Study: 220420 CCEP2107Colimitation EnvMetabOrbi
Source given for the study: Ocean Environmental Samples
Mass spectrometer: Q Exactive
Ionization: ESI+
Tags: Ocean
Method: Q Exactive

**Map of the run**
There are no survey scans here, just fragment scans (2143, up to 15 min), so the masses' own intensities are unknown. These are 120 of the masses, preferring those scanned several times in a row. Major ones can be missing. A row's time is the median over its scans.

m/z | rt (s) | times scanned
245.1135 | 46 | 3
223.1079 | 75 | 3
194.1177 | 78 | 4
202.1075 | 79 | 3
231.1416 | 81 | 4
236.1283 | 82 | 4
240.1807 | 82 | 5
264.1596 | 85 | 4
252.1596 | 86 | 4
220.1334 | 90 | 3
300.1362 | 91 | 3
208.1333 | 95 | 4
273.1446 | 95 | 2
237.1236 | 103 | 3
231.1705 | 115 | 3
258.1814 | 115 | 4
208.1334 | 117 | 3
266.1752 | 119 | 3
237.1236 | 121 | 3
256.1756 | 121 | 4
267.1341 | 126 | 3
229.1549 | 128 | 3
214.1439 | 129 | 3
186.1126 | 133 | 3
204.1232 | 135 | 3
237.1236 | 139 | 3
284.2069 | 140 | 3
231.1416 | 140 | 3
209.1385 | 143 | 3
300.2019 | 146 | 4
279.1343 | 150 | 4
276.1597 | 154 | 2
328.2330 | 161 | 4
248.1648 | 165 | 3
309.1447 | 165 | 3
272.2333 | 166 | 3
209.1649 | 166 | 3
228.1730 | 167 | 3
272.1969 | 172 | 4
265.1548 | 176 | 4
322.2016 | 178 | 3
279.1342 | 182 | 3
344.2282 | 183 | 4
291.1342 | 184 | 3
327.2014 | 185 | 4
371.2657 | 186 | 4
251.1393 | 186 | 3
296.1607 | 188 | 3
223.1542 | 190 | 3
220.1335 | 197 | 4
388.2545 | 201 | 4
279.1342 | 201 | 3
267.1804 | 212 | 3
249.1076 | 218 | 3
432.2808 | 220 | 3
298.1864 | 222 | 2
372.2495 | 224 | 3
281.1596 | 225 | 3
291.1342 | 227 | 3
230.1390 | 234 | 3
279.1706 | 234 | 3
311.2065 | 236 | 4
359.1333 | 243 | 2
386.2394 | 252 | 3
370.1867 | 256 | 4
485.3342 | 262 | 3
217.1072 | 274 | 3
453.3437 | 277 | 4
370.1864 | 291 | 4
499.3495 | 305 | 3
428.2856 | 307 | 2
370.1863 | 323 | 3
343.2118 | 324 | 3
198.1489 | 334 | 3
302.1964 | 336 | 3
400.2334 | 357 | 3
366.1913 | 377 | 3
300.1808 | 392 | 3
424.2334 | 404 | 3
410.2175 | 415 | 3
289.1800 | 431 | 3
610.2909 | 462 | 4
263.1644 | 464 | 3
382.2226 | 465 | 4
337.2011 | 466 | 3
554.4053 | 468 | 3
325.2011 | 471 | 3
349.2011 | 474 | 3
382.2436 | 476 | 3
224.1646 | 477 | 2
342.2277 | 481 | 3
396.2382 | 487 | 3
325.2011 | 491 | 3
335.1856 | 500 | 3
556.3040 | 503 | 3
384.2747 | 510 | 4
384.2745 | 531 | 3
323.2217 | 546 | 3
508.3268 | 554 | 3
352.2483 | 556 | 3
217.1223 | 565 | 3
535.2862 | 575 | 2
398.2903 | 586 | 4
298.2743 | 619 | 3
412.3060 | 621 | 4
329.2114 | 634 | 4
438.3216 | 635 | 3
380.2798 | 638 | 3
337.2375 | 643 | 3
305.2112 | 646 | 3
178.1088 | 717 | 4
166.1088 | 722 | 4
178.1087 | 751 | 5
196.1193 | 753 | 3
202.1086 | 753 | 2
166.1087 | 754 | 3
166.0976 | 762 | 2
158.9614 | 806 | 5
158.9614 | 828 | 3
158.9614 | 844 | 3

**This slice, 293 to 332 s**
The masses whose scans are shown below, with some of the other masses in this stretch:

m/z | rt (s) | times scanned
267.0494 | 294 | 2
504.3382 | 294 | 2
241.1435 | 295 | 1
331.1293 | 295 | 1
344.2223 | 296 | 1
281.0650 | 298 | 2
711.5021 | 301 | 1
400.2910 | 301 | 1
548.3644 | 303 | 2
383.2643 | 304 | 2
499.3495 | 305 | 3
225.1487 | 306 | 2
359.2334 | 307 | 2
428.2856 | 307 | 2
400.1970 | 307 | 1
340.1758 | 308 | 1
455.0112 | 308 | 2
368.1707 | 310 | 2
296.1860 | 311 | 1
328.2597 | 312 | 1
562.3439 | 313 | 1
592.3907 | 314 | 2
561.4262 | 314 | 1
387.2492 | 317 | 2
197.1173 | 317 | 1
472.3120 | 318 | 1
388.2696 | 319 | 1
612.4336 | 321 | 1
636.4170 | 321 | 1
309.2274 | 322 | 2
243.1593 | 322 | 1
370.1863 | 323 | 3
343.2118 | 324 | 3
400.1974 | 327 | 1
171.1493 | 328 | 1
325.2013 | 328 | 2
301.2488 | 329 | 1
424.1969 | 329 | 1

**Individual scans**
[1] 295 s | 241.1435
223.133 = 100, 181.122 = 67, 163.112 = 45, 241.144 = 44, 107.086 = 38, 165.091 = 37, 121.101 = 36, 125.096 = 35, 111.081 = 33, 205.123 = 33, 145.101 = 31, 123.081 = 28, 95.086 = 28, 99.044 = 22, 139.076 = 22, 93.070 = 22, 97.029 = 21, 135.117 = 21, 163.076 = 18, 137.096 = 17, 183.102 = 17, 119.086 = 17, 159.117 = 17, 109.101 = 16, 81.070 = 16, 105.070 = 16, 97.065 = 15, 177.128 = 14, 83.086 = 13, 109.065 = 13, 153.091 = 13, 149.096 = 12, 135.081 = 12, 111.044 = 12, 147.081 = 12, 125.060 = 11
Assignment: Level 3: related to the [M+H]+ ion of 2-((1S)-1-Hydroxypentyl)-4-methoxy-2,3-dihydropyran-6-one, CCCCC(O)C1CC(OC)=CC(=O)O1, with +C2H2 (+26.0157 Da). (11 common, 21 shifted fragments) Ion C13H21O4+, neutral C13H20O4. Treat the relationship as a lead only.
Peaks:
81.070 C6H9+ (loss of C7H12O4)
83.086 C6H11+ (loss of C7H10O4)
93.070 C7H9+ (loss of C6H12O4)
95.086 C7H11+ (loss of C6H10O4)
97.065 C6H9O+ (loss of C7H12O3)
105.070 C8H9+ (loss of C5H12O4)
107.086 C8H11+ (loss of C5H10O4)
109.065 C7H9O+ (loss of C6H12O3)
109.101 C8H13+ (loss of C5H8O4)
111.044 C6H7O2+ (loss of C7H14O2)
111.081 C7H11O+ (loss of C6H10O3)
119.086 C9H11+ (loss of C4H10O4)
123.081 C8H11O+ (loss of C5H10O3)
125.096 C8H13O+ (loss of C5H8O3)
135.081 C9H11O+ (loss of C4H10O3)
135.117 C10H15+ (loss of C3H6O4)
137.096 C9H13O+ (loss of C4H8O3)
139.076 C8H11O2+ (loss of C5H10O2)
147.081 C10H11O+
149.096 C10H13O+ (loss of C3H8O3)
163.076 C10H11O2+
163.112 C11H15O+ (loss of C2H6O3)
165.091 C10H13O2+ (loss of C3H8O2)
177.128 C12H17O+ (loss of CH2O2 + H2O)
181.122 C11H17O2+ (loss of C2H4O2)
183.102 C10H15O3+ (loss of C3H6O)
205.123 C13H17O2+ (loss of 2 H2O)
223.133 C13H19O3+ (loss of H2O)
241.144 precursor

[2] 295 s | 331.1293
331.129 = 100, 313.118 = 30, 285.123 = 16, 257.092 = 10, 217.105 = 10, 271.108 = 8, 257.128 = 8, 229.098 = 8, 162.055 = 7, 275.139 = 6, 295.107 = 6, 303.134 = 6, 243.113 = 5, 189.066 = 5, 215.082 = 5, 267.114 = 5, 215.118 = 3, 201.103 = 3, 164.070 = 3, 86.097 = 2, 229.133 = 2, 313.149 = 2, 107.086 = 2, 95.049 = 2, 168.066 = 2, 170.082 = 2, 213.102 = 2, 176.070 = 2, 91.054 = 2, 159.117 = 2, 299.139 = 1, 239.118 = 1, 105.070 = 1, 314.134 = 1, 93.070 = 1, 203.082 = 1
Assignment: Composition C17H19N2O5+; not identified further. Estimated probability 0.99.
Peaks:
86.097 C5H12N+
91.054 C7H7+
93.070 C7H9+
95.049 C6H7O+
105.070 C8H9+
107.086 C8H11+
159.117 C12H15+ (loss of C5H4N2O5)
162.055 C9H8NO2+ (loss of C8H11NO3)
164.070 C9H10NO2+ (loss of C8H9NO3)
168.066 C8H10NO3+ (loss of C9H9NO2)
170.082 C8H12NO3+ (loss of C9H7NO2)
176.070 C10H10NO2+ (loss of C7H9NO3)
189.066 C10H9N2O2+ (loss of C7H10O3)
201.103 C12H13N2O+ (loss of C5H6O4)
203.082 C11H11N2O2+ (loss of C6H8O3)
213.102 C13H13N2O+ (loss of C4H6O4)
215.082 C12H11N2O2+ (loss of C5H8O3)
215.118 C13H15N2O+ (loss of C4H4O4)
229.098 C13H13N2O2+ (loss of C4H6O3)
229.133 C14H17N2O+ (loss of C3H2O4)
239.118 C15H15N2O+ (loss of C2H4O4)
243.113 C14H15N2O2+ (loss of C3H4O3)
257.092 C14H13N2O3+ (loss of C3H6O2)
257.128 C15H17N2O2+ (loss of C2H2O3)
267.114 C16H15N2O2+ (loss of CH2O2 + H2O)
271.108 C15H15N2O3+ (loss of C2H4O2)
275.139 C15H19N2O3+ (loss of C2O2)
285.123 C16H17N2O3+ (loss of CH2O2)
295.107 C17H15N2O3+ (loss of 2 H2O)
303.134 C16H19N2O4+ (loss of CO)
313.118 C17H17N2O4+ (loss of H2O)
331.129 precursor

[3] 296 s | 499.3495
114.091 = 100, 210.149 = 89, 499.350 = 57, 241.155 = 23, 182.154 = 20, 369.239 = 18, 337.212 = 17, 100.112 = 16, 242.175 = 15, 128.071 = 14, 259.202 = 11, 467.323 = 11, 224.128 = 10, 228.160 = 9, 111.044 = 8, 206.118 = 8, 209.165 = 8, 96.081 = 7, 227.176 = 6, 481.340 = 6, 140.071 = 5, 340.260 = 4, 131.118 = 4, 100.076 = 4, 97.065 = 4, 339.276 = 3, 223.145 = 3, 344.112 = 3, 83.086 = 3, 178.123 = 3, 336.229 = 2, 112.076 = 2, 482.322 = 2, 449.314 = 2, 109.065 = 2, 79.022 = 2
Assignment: Ion C25H47N4O6+, likely [M+H]+ of C25H46N4O6; structure open. Estimated probability 1.00. Likely class: Fatty Acyls.
Peaks:
96.081 C6H10N+
100.112 C6H14N+
111.044 C6H7O2+
114.091 C6H12NO+
128.071 C6H10NO2+
131.118 C6H15N2O+
140.071 C7H10NO2+
182.154 C11H20NO+
206.118 C12H16NO2+
209.165 C12H21N2O+
210.149 C12H20NO2+
224.128 C12H18NO3+
227.176 C12H23N2O2+
228.160 C12H22NO3+
241.155 C12H21N2O3+
242.175 C13H24NO3+
259.202 C13H27N2O3+
337.212 C18H29N2O4+ (loss of C7H18N2O2)
340.260 C18H34N3O3+ (loss of C7H13NO3)
369.239 C19H33N2O5+ (loss of C6H14N2O)
467.323 C24H43N4O5+ (loss of CH4O)
481.340 C25H45N4O5+ (loss of H2O)
499.350 precursor

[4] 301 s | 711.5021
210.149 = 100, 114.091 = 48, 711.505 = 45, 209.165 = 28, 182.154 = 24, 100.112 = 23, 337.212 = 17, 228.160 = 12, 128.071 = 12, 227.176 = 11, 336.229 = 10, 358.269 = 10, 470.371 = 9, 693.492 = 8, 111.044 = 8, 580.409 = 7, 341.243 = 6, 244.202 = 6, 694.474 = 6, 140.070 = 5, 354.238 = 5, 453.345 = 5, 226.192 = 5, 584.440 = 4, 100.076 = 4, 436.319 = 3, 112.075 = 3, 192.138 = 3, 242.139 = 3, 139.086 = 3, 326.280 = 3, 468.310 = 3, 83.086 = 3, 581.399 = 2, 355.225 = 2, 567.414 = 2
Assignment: Ion C36H67N6O8+, likely [M+H]+ of C36H66N6O8; structure open. Estimated probability 0.72.
Peaks:
100.112 C6H14N+
111.044 C6H7O2+
114.091 C6H12NO+
128.071 C6H10NO2+
140.070 C7H10NO2+
182.154 C11H20NO+
209.165 C12H21N2O+
210.149 C12H20NO2+
226.192 C12H24N3O+
227.176 C12H23N2O2+
228.160 C12H22NO3+
244.202 C12H26N3O2+
336.229 C18H30N3O3+
337.212 C18H29N2O4+
341.243 C18H33N2O4+
354.238 C18H32N3O4+
470.371 C24H48N5O4+
693.492 C36H65N6O7+ (loss of H2O)
694.474 C36H64N5O8+ (loss of NH3)
711.505 precursor

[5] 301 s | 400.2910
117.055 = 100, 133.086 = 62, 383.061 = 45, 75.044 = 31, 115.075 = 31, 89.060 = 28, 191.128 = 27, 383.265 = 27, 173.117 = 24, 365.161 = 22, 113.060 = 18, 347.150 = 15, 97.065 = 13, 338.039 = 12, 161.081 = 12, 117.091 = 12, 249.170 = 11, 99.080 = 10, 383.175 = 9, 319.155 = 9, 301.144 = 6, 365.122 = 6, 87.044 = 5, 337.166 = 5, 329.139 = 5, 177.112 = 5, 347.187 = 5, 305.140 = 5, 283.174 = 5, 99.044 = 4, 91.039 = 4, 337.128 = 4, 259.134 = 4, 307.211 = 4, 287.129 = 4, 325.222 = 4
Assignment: Ion C18H42NO8+, likely [M+NH4]+ of C18H38O8; structure open. Estimated probability 0.91.
Peaks:
75.044 C3H7O2+
87.044 C4H7O2+
89.060 C4H9O2+
91.039 C3H7O3+
97.065 C6H9O+
99.044 C5H7O2+
99.080 C6H11O+
113.060 C6H9O2+
115.075 C6H11O2+
117.055 C5H9O3+
117.091 C6H13O2+
161.081 C7H13O4+
173.117 C9H17O3+
177.112 C8H17O4+
191.128 C9H19O4+
383.265 C18H39O8+ (loss of NH3)

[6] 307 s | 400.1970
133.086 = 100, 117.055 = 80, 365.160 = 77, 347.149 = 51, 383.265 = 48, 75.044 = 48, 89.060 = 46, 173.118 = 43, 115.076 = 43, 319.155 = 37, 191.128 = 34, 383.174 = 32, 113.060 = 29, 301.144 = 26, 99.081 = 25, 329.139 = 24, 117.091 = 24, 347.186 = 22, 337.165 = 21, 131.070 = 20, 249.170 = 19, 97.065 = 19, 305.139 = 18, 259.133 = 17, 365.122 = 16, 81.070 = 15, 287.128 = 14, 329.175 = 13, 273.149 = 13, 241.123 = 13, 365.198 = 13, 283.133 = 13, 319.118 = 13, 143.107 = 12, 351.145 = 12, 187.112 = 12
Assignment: Ion C19H30NO8+, likely [M+NH4]+ of C19H26O8; structure open. Estimated probability 0.84.
Peaks:
75.044 C3H7O2+
81.070 C6H9+
89.060 C4H9O2+
97.065 C6H9O+
99.081 C6H11O+
113.060 C6H9O2+
115.076 C6H11O2+
117.055 C5H9O3+
117.091 C6H13O2+
131.070 C6H11O3+
143.107 C8H15O2+
173.118 C9H17O3+
187.112 C13H15O+
191.128 C9H19O4+
241.123 C16H17O2+
249.170 C12H25O5+ (loss of C7H5NO3)
259.133 C16H19O3+
273.149 C17H21O3+
283.133 C18H19O3+
287.128 C17H19O4+
301.144 C18H21O4+
305.139 C17H21O5+
319.118 C17H19O6+
319.155 C18H23O5+
329.139 C19H21O5+
337.165 C18H25O6+ (loss of CH5NO2)
347.149 C19H23O6+ (loss of 2 H2O + NH3)
351.145 C18H23O7+
365.160 C19H25O7+ (loss of H2O + NH3)

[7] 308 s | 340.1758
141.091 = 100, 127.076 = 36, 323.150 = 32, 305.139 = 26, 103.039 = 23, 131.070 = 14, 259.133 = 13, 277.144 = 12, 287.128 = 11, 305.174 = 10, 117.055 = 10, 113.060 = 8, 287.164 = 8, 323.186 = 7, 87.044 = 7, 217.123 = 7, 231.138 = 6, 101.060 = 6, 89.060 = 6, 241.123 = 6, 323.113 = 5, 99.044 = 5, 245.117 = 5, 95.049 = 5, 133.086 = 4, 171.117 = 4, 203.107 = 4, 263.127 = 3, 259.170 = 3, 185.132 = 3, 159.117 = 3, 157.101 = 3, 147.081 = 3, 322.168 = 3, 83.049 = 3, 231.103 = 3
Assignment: Composition C17H26NO6+; not identified further. Estimated probability 1.00.
Peaks:
87.044 C4H7O2+
89.060 C4H9O2+
95.049 C6H7O+
99.044 C5H7O2+
101.060 C5H9O2+
103.039 C4H7O3+
113.060 C6H9O2+
117.055 C5H9O3+
127.076 C7H11O2+
131.070 C6H11O3+
141.091 C8H13O2+ (loss of C9H13NO4)
217.123 C14H17O2+ (loss of C3H9NO4)
231.138 C15H19O2+ (loss of C2H7NO4)
241.123 C16H17O2+
245.117 C15H17O3+
259.133 C16H19O3+
277.144 C16H21O4+ (loss of CH5NO2)
287.128 C17H19O4+ (loss of 2 H2O + NH3)
305.139 C17H21O5+ (loss of H2O + NH3)
323.150 C17H23O6+ (loss of NH3)

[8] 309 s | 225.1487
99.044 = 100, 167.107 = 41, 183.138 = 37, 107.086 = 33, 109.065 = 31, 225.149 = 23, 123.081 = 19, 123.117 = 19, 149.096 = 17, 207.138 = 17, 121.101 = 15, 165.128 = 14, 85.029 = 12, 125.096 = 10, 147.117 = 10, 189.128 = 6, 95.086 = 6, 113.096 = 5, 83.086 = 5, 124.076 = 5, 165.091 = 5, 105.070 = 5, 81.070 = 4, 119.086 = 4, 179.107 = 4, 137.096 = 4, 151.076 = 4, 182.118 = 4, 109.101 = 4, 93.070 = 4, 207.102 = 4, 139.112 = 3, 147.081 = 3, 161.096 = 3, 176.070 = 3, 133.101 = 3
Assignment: Composition C13H21O3+; not identified further. Estimated probability 1.00.
Peaks:
81.070 C6H9+ (loss of C7H12O3)
83.086 C6H11+ (loss of C7H10O3)
85.029 C4H5O2+ (loss of C9H16O)
95.086 C7H11+ (loss of C6H10O3)
99.044 C5H7O2+ (loss of C8H14O)
105.070 C8H9+ (loss of C5H12O3)
107.086 C8H11+ (loss of C5H10O3)
109.065 C7H9O+ (loss of C6H12O2)
113.096 C7H13O+ (loss of C6H8O2)
119.086 C9H11+ (loss of C4H10O3)
123.081 C8H11O+ (loss of C5H10O2)
123.117 C9H15+ (loss of C4H6O3)
125.096 C8H13O+ (loss of C5H8O2)
137.096 C9H13O+ (loss of C4H8O2)
147.117 C11H15+ (loss of C2H6O3)
149.096 C10H13O+ (loss of C3H8O2)
165.091 C10H13O2+ (loss of C3H8O)
165.128 C11H17O+ (loss of C2H4O2)
167.107 C10H15O2+ (loss of C3H6O)
179.107 C11H15O2+ (loss of C2H6O)
183.138 C11H19O2+ (loss of C2H2O)
189.128 C13H17O+ (loss of 2 H2O)
207.138 C13H19O2+ (loss of H2O)
225.149 precursor

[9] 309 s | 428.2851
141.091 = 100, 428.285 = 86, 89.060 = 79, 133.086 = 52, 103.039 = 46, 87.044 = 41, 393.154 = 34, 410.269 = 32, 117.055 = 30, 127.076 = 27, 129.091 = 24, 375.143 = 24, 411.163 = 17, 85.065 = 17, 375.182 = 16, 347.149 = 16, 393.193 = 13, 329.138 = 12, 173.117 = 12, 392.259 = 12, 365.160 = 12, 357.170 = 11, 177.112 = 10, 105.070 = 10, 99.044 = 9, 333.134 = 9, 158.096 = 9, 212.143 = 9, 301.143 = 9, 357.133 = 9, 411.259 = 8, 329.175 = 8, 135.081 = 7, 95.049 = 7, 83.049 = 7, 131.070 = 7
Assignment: Ion C19H42NO9+, likely [M+NH4]+ of C19H38O9; structure open. Estimated probability 0.96.
Structure candidates for C19H38O9 [M+NH4]+, most likely first:
C=CCOCCOCCOCCOCCOCCOCCOCCOCCO 0.26
C=C(C)OCCOCCOCCOCCOCCOCCOCCOCCO 0.04
none of these 0.70
Peaks:
83.049 C5H7O+
85.065 C5H9O+
87.044 C4H7O2+
89.060 C4H9O2+
95.049 C6H7O+
99.044 C5H7O2+
103.039 C4H7O3+
105.070 C8H9+
117.055 C5H9O3+
127.076 C7H11O2+
129.091 C7H13O2+
131.070 C6H11O3+
135.081 C9H11O+
141.091 C8H13O2+
158.096 C11H12N+
173.117 C9H17O3+
177.112 C8H17O4+
212.143 C15H18N+
411.259 C19H39O9+ (loss of NH3)
428.285 precursor

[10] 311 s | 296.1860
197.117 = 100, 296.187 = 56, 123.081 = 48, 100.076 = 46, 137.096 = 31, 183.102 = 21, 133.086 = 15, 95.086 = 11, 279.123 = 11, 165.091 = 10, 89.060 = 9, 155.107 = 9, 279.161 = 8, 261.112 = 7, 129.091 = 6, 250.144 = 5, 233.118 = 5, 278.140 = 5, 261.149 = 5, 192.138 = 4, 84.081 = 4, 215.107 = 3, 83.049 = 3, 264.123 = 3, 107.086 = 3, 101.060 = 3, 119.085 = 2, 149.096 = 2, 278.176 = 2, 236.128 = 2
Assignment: Composition C16H26NO4+; not identified further. Estimated probability 0.98.
Peaks:
95.086 C7H11+
100.076 C5H10NO+ (loss of C11H16O3)
123.081 C8H11O+ (loss of C8H15NO3)
129.091 C7H13O2+ (loss of C9H13NO2)
137.096 C9H13O+ (loss of C7H13NO3)
155.107 C9H15O2+ (loss of C7H11NO2)
165.091 C10H13O2+ (loss of C6H13NO2)
183.102 C10H15O3+ (loss of C6H11NO)
197.117 C11H17O3+ (loss of C5H9NO)
233.118 C14H17O3+
250.144 C14H20NO3+ (loss of C2H6O)
261.149 C16H21O3+ (loss of H2O + NH3)
296.187 precursor

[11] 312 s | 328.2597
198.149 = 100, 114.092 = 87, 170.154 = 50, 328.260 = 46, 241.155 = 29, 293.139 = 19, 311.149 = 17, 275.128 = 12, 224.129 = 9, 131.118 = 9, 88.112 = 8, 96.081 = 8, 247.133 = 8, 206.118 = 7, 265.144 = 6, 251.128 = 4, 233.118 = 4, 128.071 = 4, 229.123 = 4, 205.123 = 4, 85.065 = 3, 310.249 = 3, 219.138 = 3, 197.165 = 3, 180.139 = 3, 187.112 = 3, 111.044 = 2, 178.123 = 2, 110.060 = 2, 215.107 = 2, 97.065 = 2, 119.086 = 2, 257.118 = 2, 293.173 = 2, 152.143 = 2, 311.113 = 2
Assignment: Ion C17H34N3O3+, likely [M+H]+ of C17H33N3O3; structure open. Estimated probability 0.88.
Peaks:
88.112 C5H14N+
96.081 C6H10N+
114.092 C6H12NO+
128.071 C6H10NO2+
131.118 C6H15N2O+ (loss of C11H19NO2)
170.154 C10H20NO+ (loss of C7H14N2O2)
198.149 C11H20NO2+ (loss of C6H14N2O)
241.155 C12H21N2O3+ (loss of C5H13N)
328.260 precursor

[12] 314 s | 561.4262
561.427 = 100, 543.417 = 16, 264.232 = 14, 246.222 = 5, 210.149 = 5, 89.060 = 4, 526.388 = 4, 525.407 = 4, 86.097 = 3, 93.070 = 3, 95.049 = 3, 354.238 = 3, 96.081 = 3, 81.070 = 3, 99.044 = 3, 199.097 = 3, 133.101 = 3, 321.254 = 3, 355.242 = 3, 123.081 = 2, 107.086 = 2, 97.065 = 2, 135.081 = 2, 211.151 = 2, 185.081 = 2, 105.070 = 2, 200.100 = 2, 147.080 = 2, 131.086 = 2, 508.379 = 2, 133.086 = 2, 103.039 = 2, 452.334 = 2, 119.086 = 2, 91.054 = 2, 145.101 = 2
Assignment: Tentative composition C33H57N2O5+. Estimated probability 0.87.
Peaks:
81.070 C6H9+
86.097 C5H12N+
91.054 C7H7+
93.070 C7H9+
95.049 C6H7O+
96.081 C6H10N+
97.065 C6H9O+
99.044 C5H7O2+
103.039 C4H7O3+
105.070 C8H9+
107.086 C8H11+
119.086 C9H11+
123.081 C8H11O+
131.086 C10H11+
135.081 C9H11O+
147.080 C10H11O+
185.081 C9H13O4+
199.097 C10H15O4+
210.149 C12H20NO2+
246.222 C17H28N+
264.232 C17H30NO+
321.254 C19H33N2O2+
508.379 C33H50NO3+ (loss of 2 H2O + NH3)
526.388 C33H52NO4+ (loss of H2O + NH3)
543.417 C33H55N2O4+ (loss of H2O)
561.427 precursor

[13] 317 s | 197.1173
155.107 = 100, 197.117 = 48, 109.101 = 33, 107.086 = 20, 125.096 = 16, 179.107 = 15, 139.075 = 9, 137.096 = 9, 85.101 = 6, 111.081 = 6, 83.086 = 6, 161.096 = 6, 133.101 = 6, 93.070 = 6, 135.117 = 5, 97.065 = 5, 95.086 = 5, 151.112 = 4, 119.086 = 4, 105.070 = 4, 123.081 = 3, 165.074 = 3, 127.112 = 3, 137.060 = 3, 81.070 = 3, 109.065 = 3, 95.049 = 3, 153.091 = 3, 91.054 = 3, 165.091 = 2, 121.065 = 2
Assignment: Composition C11H17O3+; not identified further. Estimated probability 1.00.
Peaks:
83.086 C6H11+ (loss of C5H6O3)
85.101 C6H13+ (loss of C5H4O3)
93.070 C7H9+ (loss of C4H8O3)
95.086 C7H11+ (loss of C4H6O3)
97.065 C6H9O+ (loss of C5H8O2)
107.086 C8H11+ (loss of C3H6O3)
109.101 C8H13+ (loss of C3H4O3)
111.081 C7H11O+ (loss of C4H6O2)
125.096 C8H13O+ (loss of C3H4O2)
135.117 C10H15+ (loss of CH2O3)
137.096 C9H13O+ (loss of C2H4O2)
139.075 C8H11O2+ (loss of C3H6O)
151.112 C10H15O+ (loss of CH2O2)
155.107 C9H15O2+ (loss of C2H2O)
161.096 C11H13O+ (loss of 2 H2O)
179.107 C11H15O2+ (loss of H2O)
197.117 precursor

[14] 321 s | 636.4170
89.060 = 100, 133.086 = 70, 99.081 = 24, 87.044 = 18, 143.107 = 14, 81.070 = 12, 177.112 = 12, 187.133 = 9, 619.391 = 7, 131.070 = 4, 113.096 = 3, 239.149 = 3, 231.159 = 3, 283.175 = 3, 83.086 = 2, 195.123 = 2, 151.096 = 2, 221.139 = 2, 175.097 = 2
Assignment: Ion C28H62NO14+, likely [M+NH4]+ of C28H58O14; structure open. Estimated probability 0.99.
Peaks:
81.070 C6H9+
87.044 C4H7O2+
89.060 C4H9O2+
99.081 C6H11O+
131.070 C6H11O3+
143.107 C8H15O2+
177.112 C8H17O4+
187.133 C10H19O3+
619.391 C28H59O14+ (loss of NH3)

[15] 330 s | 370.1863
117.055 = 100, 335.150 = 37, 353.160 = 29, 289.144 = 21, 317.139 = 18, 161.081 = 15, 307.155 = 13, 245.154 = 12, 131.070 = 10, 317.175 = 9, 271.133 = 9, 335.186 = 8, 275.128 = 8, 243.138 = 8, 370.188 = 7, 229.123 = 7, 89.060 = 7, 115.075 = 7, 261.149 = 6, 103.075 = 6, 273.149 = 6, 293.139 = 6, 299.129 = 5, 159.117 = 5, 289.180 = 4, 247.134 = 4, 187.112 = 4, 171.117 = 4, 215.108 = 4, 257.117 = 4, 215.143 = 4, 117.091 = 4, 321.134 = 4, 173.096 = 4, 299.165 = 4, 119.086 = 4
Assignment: Ion C18H28NO7+, likely [M+NH4]+ of C18H24O7; structure open. Estimated probability 0.90.
Peaks:
89.060 C4H9O2+
103.075 C5H11O2+
115.075 C6H11O2+
117.055 C5H9O3+
131.070 C6H11O3+
159.117 C12H15+
161.081 C7H13O4+
171.117 C13H15+ (loss of C5H13NO7)
187.112 C13H15O+ (loss of C5H13NO6)
215.143 C15H19O+ (loss of C3H9NO6)
229.123 C15H17O2+
243.138 C16H19O2+
245.154 C16H21O2+ (loss of C2H7NO5)
247.134 C15H19O3+ (loss of C3H9NO4)
257.117 C16H17O3+
261.149 C16H21O3+ (loss of C2H7NO4)
271.133 C17H19O3+
273.149 C17H21O3+
275.128 C16H19O4+
289.144 C17H21O4+
293.139 C16H21O5+ (loss of C2H7NO2)
299.129 C18H19O4+
307.155 C17H23O5+ (loss of CH5NO2)
317.139 C18H21O5+ (loss of 2 H2O + NH3)
335.150 C18H23O6+ (loss of H2O + NH3)
353.160 C18H25O7+ (loss of NH3)
370.188 precursor

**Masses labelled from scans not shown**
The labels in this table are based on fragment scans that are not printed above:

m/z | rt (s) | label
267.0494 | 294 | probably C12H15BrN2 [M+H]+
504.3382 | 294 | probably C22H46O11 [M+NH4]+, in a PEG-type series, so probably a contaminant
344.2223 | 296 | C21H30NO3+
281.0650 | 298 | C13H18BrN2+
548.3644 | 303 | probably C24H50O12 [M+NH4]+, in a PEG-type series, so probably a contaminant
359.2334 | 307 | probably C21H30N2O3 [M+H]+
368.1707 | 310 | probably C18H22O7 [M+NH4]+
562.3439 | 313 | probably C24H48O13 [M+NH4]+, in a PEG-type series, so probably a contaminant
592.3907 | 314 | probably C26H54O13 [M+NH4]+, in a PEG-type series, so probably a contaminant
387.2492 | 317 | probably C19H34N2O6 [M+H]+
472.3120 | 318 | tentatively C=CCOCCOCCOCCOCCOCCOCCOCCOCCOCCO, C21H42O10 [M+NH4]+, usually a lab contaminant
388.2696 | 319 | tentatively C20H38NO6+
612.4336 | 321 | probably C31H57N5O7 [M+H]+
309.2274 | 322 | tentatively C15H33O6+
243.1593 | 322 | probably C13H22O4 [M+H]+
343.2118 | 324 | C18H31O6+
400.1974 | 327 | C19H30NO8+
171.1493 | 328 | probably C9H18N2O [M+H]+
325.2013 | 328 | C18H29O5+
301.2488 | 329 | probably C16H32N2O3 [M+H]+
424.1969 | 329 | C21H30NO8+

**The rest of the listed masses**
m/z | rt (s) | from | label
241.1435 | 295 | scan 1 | probably C13H20O4 [M+H]+
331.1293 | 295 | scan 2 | C17H19N2O5+
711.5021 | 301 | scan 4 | probably C36H66N6O8 [M+H]+
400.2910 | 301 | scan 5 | probably C18H38O8 [M+NH4]+
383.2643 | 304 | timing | probably [M+H]+ of the molecule that gives 400.2910 (C18H38O8)
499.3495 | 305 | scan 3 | probably C25H46N4O6 [M+H]+
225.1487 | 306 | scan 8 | C13H21O3+
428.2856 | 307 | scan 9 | probably C19H38O9 [M+NH4]+, in a PEG-type series, so probably a contaminant
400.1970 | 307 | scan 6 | probably C19H26O8 [M+NH4]+
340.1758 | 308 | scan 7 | C17H26NO6+
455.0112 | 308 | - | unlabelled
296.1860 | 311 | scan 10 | C16H26NO4+
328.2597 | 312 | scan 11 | probably C17H33N3O3 [M+H]+
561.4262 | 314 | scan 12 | tentatively C33H57N2O5+
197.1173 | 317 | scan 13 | C11H17O3+
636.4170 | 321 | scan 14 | probably C28H58O14 [M+NH4]+, in a PEG-type series, so probably a contaminant
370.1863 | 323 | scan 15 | probably C18H24O7 [M+NH4]+

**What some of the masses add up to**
- At 301 s, 2 masses probably come from one molecule, C18H38O8: 400.2910 [M+NH4]+ and 383.2643 [M+H]+.